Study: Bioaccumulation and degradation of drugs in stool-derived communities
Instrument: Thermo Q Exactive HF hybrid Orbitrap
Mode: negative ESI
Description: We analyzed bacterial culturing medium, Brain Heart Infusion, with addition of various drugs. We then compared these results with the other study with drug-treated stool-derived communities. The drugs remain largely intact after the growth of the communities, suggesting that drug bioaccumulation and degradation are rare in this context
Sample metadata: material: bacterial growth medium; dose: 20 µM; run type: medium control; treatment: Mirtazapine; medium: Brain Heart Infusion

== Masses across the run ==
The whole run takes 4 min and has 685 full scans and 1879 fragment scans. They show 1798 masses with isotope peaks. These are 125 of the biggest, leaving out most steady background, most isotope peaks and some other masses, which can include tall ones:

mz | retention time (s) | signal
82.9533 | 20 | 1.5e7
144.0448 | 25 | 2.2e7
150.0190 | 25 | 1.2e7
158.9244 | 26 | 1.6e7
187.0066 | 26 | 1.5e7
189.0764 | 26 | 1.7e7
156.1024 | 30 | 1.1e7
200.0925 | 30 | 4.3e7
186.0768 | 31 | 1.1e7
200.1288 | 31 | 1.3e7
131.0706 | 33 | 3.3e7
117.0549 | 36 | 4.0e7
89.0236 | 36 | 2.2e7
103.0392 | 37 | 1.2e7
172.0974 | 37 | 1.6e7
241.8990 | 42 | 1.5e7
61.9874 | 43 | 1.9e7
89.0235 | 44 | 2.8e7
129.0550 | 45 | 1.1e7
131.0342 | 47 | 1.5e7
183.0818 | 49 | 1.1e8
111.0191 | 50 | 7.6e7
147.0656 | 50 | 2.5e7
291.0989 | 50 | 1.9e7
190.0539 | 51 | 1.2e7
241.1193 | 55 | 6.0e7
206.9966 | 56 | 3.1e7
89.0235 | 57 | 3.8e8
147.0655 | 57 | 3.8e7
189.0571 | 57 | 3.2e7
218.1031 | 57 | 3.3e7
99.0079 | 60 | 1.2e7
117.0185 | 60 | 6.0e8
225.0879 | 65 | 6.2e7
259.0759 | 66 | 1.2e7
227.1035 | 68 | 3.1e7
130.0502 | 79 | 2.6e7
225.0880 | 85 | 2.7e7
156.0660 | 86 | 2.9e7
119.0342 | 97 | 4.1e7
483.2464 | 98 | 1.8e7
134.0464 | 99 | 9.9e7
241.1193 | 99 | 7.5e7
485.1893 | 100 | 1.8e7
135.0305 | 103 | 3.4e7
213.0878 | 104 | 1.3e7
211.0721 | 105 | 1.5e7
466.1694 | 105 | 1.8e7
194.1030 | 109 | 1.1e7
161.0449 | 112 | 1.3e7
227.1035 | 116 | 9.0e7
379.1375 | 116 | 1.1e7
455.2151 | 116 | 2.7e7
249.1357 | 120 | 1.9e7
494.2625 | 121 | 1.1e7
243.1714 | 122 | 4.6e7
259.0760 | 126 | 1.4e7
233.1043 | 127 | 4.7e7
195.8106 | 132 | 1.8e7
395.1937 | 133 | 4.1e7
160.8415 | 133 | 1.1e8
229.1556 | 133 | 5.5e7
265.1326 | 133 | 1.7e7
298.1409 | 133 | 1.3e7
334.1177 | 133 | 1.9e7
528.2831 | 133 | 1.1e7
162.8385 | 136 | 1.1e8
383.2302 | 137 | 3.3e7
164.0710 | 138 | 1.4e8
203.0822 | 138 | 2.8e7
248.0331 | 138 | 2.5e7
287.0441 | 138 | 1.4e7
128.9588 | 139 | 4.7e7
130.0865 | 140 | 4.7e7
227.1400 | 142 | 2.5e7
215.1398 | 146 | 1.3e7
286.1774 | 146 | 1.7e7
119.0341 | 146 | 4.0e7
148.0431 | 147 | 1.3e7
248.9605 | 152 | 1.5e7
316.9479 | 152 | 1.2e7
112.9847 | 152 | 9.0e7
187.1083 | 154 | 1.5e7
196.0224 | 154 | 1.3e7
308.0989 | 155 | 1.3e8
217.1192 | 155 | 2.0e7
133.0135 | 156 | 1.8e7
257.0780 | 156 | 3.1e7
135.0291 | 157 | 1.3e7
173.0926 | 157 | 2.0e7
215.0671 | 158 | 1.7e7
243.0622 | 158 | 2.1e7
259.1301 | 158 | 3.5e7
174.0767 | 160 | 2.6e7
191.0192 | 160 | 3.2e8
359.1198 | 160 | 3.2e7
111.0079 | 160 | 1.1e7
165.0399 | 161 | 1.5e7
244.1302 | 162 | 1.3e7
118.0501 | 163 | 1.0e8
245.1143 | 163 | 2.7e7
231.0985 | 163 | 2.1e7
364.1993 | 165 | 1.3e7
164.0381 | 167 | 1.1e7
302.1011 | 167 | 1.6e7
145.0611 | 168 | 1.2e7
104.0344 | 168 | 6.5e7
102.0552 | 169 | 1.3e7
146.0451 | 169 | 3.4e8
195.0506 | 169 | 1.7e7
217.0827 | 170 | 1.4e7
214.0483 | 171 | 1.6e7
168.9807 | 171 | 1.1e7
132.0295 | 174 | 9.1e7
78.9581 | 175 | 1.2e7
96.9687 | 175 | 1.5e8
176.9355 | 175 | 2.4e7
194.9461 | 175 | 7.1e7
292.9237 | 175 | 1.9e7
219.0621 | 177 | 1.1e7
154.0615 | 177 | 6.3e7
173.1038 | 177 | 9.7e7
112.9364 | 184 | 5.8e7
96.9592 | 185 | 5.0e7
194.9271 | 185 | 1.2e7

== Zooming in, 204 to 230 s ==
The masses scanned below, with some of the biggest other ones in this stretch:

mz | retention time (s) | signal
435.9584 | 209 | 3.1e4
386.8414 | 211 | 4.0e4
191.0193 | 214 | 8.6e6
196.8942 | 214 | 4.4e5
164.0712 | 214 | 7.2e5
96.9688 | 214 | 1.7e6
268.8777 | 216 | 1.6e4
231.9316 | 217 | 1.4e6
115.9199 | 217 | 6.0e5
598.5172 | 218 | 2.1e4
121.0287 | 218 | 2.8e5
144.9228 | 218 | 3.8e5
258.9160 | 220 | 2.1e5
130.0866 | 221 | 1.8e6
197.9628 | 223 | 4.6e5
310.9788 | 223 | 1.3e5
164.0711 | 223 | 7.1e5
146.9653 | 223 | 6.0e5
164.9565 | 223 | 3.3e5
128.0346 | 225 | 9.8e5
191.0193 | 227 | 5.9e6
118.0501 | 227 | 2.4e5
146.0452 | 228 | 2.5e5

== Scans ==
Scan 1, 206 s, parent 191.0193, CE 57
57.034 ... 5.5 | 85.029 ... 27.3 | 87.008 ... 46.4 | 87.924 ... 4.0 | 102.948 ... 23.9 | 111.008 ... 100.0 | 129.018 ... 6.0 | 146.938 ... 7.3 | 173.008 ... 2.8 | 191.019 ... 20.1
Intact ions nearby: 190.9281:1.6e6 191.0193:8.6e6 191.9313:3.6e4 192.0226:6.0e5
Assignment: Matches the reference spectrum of Citric acid. Formula C6H8O7, ion [M-H]-, structure O=C(O)CC(O)(CC(=O)O)C(=O)O.
Annotated peaks:
  191.019 = C6H7O7- (precursor)
  173.008 = C6H5O6- loss of H2O
  129.018 = C5H5O4- loss of CH2O3
  111.008 = C5H3O3- loss of CH4O4
  87.008 = C3H3O3- loss of C3H4O4
  85.029 = C4H5O2- loss of C2H2O5
  57.034 = C3H5O- loss of C3H2O6

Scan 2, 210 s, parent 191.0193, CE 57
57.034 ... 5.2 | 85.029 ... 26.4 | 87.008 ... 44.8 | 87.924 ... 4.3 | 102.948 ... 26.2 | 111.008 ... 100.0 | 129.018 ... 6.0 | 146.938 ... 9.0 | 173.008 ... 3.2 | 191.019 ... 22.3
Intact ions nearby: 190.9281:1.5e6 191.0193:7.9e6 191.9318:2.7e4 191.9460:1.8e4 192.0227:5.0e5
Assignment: Level 2: Citric acid | C6H8O7 | [M-H]- | O=C(O)CC(O)(CC(=O)O)C(=O)O.
Annotated peaks:
  191.019 = C6H7O7- (precursor)
  173.008 = C6H5O6- loss of H2O
  129.018 = C5H5O4- loss of CH2O3
  111.008 = C5H3O3- loss of CH4O4
  87.008 = C3H3O3- loss of C3H4O4
  85.029 = C4H5O2- loss of C2H2O5
  57.034 = C3H5O- loss of C3H2O6

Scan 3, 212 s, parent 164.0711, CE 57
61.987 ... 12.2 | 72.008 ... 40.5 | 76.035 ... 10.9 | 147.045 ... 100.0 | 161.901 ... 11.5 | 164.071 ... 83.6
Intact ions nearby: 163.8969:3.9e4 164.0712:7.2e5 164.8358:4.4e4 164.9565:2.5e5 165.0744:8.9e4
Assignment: Composition C9H10NO2-; not identified further.
Annotated peaks:
  164.071 = C9H10NO2- (precursor)
  147.045 = C9H7O2- loss of NH3
  72.008 = C2H2NO2- loss of C7H8

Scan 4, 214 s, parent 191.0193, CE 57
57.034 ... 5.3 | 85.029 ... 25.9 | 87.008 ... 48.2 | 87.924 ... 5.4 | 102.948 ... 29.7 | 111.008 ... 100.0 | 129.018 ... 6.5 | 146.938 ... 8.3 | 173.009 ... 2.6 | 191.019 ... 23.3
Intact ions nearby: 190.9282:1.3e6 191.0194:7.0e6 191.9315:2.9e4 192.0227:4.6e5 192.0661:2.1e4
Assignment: Citric acid, C6H8O7, [M-H]-, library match (level 2). SMILES C(C(=O)O)C(O)(CC(=O)O)C(=O)O.
Annotated peaks:
  191.019 = C6H7O7- (precursor)
  173.009 = C6H5O6- loss of H2O
  129.018 = C5H5O4- loss of CH2O3
  111.008 = C5H3O3- loss of CH4O4
  87.008 = C3H3O3- loss of C3H4O4
  85.029 = C4H5O2- loss of C2H2O5
  57.034 = C3H5O- loss of C3H2O6

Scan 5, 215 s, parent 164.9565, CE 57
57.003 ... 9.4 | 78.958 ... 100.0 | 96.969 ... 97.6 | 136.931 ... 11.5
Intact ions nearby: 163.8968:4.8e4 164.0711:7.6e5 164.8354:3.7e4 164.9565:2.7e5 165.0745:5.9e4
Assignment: Tentative composition C2H3ClNaO5-. This ion alone may not settle the call.
Annotated peaks:
  96.969 = CH2ClO3- loss of CHNaO2
  78.958 = CClO2- loss of CH3NaO3

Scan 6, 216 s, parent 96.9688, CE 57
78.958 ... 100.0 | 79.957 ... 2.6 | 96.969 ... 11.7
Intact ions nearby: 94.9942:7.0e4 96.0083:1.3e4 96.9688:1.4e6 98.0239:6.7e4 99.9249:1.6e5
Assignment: Tentative composition CH2ClO3-. A better scan would help confirm this.
Annotated peaks:
  96.969 = CH2ClO3- (precursor)
  78.958 = CClO2- loss of H2O

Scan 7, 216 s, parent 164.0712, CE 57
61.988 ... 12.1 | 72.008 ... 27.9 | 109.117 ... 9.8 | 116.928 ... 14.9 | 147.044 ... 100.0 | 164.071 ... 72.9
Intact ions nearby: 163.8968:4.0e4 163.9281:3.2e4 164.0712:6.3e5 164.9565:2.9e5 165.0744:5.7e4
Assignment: Composition C9H10NO2-; not identified further.
Annotated peaks:
  164.071 = C9H10NO2- (precursor)
  147.044 = C9H7O2- loss of NH3
  72.008 = C2H2NO2- loss of C7H8

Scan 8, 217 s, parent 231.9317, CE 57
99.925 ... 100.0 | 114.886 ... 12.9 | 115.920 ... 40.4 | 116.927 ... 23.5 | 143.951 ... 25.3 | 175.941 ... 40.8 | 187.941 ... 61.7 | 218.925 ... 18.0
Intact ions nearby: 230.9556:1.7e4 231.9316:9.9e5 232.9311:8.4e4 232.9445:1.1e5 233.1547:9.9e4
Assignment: Reads as inorganic or metal-containing ion.

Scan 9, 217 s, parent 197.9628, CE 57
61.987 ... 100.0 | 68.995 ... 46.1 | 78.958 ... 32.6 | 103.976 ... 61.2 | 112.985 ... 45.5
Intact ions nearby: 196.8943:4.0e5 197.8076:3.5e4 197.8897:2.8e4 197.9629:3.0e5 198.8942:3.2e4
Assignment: Probably not a sample metabolite as such: salt cluster ion, C2NO5F3Na-.

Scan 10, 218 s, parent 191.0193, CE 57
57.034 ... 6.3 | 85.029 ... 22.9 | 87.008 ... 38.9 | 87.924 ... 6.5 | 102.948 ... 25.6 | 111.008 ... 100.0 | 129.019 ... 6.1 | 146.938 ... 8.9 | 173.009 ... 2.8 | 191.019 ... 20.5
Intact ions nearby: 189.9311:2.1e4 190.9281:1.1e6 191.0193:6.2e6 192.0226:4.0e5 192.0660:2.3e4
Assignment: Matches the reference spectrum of Citric acid. Formula C6H8O7, ion [M-H]-, structure O=C(O)CC(O)(CC(=O)O)C(=O)O.
Annotated peaks:
  191.019 = C6H7O7- (precursor)
  173.009 = C6H5O6- loss of H2O
  129.019 = C5H5O4- loss of CH2O3
  111.008 = C5H3O3- loss of CH4O4
  87.008 = C3H3O3- loss of C3H4O4
  85.029 = C4H5O2- loss of C2H2O5
  57.034 = C3H5O- loss of C3H2O6

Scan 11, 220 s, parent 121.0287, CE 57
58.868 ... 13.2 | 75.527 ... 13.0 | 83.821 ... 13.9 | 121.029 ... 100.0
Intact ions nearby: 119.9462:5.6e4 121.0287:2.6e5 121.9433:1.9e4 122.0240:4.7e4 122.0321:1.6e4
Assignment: Tentative composition C7H5O2-. May be an in-source fragment.

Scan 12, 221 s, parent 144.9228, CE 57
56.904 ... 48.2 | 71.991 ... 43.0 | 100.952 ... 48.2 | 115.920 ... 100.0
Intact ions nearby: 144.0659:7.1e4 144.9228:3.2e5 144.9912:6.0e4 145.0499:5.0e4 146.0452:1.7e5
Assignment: Reads as inorganic or metal-containing ion.

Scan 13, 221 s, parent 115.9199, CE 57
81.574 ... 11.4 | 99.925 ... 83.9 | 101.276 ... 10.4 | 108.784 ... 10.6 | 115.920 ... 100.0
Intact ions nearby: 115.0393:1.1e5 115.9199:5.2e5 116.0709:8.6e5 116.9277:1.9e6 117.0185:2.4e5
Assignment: Reads as inorganic or metal-containing ion. A better scan would help confirm this. The spectrum may be mixed.

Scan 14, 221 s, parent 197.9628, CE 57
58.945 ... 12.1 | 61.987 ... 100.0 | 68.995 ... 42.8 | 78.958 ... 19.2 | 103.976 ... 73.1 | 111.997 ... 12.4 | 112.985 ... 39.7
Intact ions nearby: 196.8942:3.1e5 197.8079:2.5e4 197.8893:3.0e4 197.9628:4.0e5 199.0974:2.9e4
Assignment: Probably not a sample metabolite as such: salt cluster ion, C2NO5F3Na-.

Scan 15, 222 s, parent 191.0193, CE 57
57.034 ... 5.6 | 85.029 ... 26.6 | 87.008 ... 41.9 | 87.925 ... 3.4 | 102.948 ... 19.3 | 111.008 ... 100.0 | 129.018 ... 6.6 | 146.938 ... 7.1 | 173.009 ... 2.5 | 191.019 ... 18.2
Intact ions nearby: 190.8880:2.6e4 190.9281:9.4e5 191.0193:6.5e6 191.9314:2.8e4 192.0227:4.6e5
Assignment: C6H8O7, seen as [M-H]-. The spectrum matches Citric acid, O=C(O)CC(O)(CC(=O)O)C(=O)O (MSI level 2).
Annotated peaks:
  191.019 = C6H7O7- (precursor)
  173.009 = C6H5O6- loss of H2O
  129.018 = C5H5O4- loss of CH2O3
  111.008 = C5H3O3- loss of CH4O4
  87.008 = C3H3O3- loss of C3H4O4
  85.029 = C4H5O2- loss of C2H2O5
  57.034 = C3H5O- loss of C3H2O6

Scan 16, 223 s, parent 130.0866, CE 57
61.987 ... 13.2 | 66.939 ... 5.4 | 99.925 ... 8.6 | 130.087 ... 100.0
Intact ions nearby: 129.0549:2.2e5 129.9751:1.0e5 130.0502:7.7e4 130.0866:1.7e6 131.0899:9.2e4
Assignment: Tentative composition C6H12NO2-.

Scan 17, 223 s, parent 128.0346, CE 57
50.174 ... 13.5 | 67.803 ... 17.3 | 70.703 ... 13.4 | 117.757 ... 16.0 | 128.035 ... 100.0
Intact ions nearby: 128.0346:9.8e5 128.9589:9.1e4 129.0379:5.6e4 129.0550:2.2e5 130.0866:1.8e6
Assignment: Tentative composition C5H6NO3-. A better scan would help confirm this.

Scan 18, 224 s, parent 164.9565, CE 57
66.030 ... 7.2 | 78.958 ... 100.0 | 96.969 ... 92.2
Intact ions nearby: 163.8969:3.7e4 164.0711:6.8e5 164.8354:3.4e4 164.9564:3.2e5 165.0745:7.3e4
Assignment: Tentative composition C2H3ClNaO5-. This ion alone may not settle the call.
Annotated peaks:
  96.969 = CH2ClO3- loss of CHNaO2
  78.958 = CClO2- loss of CH3NaO3

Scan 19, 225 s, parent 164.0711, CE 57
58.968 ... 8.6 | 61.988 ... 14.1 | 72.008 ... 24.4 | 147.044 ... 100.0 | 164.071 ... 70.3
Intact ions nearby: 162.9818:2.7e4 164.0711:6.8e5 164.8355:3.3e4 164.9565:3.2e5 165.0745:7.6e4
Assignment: Composition C9H10NO2-; not identified further. Class: Carboxylic acids and derivatives.
Annotated peaks:
  164.071 = C9H10NO2- (precursor)
  147.044 = C9H7O2- loss of NH3
  72.008 = C2H2NO2- loss of C7H8

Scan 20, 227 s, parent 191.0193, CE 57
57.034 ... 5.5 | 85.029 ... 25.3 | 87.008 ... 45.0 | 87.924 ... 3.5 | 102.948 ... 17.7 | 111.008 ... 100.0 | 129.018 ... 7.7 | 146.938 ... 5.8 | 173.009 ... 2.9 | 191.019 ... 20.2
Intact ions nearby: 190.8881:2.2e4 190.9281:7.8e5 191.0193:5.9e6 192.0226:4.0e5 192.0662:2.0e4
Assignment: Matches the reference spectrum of Citric acid. Formula C6H8O7, ion [M-H]-, structure O=C(O)CC(O)(CC(=O)O)C(=O)O.
Annotated peaks:
  191.019 = C6H7O7- (precursor)
  173.009 = C6H5O6- loss of H2O
  129.018 = C5H5O4- loss of CH2O3
  111.008 = C5H3O3- loss of CH4O4
  87.008 = C3H3O3- loss of C3H4O4
  85.029 = C4H5O2- loss of C2H2O5
  57.034 = C3H5O- loss of C3H2O6

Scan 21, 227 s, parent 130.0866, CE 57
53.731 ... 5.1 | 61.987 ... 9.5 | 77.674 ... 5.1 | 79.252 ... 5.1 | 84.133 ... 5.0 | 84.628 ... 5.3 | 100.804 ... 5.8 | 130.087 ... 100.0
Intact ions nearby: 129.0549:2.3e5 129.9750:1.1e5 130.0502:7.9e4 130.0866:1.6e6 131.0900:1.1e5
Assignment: Tentative composition C6H12NO2-. A better scan would help confirm this.

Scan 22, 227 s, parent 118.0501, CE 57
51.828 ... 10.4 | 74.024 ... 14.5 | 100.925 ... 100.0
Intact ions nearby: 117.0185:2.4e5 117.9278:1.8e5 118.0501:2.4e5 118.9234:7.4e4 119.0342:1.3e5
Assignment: Composition C4H8NO3-; not identified further. A better scan would help confirm this. The spectrum may be mixed.

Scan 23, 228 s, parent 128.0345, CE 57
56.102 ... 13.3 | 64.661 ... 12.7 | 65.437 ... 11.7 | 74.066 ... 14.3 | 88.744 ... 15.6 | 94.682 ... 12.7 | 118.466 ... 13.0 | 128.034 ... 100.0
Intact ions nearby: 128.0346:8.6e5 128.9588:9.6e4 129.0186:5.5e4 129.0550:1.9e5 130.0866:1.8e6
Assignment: Tentative composition C5H6NO3-. A better scan would help confirm this.

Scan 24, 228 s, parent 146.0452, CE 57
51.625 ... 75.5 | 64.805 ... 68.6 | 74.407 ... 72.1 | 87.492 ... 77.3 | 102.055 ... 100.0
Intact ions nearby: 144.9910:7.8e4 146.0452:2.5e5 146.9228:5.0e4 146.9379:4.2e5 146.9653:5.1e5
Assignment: Composition C5H8NO4-; not identified further. A better scan would help confirm this. Much of the strong signal is not assigned to this ion.

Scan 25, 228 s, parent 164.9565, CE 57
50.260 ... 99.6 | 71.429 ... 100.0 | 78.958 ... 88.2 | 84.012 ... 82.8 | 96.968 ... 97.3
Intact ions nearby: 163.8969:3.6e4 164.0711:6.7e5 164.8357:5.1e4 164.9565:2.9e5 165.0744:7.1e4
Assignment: Tentative composition C2H3ClNaO5-. This ion alone may not settle the call. Much of the strong signal is not assigned to this ion.

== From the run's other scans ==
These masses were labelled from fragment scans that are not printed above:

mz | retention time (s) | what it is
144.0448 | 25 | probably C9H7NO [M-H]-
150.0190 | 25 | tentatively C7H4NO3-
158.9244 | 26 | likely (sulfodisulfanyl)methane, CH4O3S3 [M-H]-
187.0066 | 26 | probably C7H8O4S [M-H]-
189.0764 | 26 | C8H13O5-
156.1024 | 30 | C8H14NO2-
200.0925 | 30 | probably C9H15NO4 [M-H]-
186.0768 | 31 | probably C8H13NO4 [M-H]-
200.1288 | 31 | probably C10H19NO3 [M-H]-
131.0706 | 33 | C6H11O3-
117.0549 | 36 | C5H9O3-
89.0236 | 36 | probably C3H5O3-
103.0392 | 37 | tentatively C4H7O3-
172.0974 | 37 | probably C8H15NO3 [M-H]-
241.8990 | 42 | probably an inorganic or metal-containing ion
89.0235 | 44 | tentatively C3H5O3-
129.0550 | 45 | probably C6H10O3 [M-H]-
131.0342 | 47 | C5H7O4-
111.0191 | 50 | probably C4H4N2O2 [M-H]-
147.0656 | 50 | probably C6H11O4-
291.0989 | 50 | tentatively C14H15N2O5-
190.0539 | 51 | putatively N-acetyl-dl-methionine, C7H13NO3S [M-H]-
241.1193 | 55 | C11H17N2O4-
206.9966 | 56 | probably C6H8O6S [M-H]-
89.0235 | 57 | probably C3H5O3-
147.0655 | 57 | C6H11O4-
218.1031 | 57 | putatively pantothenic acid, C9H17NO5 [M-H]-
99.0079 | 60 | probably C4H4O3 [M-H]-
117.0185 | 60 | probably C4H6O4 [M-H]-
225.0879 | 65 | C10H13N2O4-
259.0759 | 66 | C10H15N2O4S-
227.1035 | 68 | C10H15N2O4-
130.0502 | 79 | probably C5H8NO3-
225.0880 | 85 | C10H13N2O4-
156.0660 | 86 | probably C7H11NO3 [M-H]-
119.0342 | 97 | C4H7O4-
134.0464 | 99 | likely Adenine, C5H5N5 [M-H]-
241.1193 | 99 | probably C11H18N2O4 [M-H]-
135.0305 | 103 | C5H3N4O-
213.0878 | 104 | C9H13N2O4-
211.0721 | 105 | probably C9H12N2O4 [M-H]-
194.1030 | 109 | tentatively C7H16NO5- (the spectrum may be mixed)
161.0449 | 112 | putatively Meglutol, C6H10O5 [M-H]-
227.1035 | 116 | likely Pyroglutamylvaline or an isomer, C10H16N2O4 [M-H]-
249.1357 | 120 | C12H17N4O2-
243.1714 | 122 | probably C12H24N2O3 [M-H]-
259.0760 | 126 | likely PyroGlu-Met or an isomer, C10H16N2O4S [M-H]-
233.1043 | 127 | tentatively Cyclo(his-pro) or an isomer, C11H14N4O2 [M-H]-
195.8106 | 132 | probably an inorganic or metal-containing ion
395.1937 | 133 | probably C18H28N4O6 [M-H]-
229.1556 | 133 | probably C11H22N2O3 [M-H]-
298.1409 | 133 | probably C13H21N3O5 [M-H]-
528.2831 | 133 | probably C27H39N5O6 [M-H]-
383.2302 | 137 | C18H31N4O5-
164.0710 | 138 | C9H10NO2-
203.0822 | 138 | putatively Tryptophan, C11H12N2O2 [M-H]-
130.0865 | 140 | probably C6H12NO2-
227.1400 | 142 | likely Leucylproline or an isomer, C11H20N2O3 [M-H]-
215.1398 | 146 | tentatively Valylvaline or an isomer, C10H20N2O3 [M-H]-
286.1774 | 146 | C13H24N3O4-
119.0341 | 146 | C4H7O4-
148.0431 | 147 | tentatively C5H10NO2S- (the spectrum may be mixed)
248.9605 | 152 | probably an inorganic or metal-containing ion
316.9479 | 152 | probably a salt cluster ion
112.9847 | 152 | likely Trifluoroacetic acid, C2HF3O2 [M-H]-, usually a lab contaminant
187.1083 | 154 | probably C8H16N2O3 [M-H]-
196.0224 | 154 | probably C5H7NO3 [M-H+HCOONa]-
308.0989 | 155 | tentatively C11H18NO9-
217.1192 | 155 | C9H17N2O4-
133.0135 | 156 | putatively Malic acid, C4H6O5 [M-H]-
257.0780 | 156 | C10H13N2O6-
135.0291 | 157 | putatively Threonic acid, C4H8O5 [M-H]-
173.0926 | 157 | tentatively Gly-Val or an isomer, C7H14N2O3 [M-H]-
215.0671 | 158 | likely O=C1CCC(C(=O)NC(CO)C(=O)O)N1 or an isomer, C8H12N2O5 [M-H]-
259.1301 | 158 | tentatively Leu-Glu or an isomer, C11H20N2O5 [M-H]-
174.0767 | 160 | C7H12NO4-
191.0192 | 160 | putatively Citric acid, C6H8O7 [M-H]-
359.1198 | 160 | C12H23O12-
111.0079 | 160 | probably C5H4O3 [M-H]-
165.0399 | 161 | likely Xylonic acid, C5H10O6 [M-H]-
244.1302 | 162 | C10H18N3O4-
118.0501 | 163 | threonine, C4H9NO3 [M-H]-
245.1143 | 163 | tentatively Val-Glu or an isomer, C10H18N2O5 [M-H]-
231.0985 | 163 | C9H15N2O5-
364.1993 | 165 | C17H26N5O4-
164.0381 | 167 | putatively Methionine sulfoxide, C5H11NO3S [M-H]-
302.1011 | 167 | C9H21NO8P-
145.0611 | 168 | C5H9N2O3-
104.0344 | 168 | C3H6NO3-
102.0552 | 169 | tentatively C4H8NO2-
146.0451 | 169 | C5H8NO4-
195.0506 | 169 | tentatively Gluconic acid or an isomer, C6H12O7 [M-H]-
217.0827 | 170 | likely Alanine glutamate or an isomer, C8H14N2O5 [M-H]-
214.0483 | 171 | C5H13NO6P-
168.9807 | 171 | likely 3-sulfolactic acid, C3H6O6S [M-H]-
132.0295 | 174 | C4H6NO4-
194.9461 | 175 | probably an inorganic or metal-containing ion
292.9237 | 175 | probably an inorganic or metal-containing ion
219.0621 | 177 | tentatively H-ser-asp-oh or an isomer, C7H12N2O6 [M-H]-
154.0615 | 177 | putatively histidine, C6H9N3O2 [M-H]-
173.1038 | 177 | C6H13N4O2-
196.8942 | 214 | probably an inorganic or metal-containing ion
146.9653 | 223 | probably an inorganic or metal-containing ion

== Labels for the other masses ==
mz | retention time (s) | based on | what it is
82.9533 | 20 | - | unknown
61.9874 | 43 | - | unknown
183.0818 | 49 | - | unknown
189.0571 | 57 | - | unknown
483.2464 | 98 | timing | probably [2M-H]- of the molecule that gives 241.1193 (C11H18N2O4)
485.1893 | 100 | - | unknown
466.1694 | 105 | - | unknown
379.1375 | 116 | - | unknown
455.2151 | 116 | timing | probably [2M-H]- of the molecule that gives 227.1035 (likely Pyroglutamylvaline or an isomer)
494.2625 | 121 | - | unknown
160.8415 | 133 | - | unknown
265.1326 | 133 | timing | probably [M+Cl]- of the molecule that gives 229.1556 (C11H22N2O3)
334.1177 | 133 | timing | probably [M+Cl]- of the molecule that gives 298.1409 (C13H21N3O5)
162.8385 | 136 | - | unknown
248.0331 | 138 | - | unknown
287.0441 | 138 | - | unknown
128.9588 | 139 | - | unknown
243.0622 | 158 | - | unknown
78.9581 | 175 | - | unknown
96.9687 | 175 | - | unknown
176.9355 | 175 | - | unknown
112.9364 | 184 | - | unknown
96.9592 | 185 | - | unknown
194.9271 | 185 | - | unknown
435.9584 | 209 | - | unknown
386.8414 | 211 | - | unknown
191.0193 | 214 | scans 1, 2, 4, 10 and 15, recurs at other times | putatively Citric acid, C6H8O7 [M-H]- (perhaps background, or a peak's tail)
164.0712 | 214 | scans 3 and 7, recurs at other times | C9H10NO2- (perhaps background, or a peak's tail)
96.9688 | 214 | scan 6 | tentatively CH2ClO3-
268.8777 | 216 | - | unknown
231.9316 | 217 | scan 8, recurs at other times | probably an inorganic or metal-containing ion (perhaps background, or a peak's tail)
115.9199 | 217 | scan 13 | probably an inorganic or metal-containing ion
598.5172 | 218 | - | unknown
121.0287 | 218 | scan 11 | tentatively C7H5O2-
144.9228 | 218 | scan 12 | probably an inorganic or metal-containing ion
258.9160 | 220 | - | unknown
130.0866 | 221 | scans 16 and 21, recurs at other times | tentatively C6H12NO2- (perhaps background, or a peak's tail)
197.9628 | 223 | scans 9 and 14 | probably a salt cluster ion
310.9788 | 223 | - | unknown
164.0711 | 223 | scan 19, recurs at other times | C9H10NO2- (perhaps background, or a peak's tail)
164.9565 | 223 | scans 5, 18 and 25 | tentatively C2H3ClNaO5-
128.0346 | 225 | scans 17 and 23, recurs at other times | tentatively C5H6NO3- (perhaps background, or a peak's tail)
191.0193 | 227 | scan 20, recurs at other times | putatively Citric acid, C6H8O7 [M-H]- (perhaps background, or a peak's tail)
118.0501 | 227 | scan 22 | probably C4H8NO3- (the spectrum may be mixed)
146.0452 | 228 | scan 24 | probably C5H8NO4- (the spectrum may be mixed)

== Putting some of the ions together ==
- At 99 s, 2 masses probably come from one molecule, C11H18N2O4: 241.1193 [M-H]- and 483.2464 [2M-H]-.
- At 116 s, 2 masses probably come from one molecule, likely Pyroglutamylvaline or an isomer (C10H16N2O4): 227.1035 [M-H]- and 455.2151 [2M-H]-.
- At 133 s, 2 masses probably come from one molecule, C11H22N2O3: 229.1556 [M-H]- and 265.1326 [M+Cl]-.
- At 133 s, 2 masses probably come from one molecule, C13H21N3O5: 298.1409 [M-H]- and 334.1177 [M+Cl]-.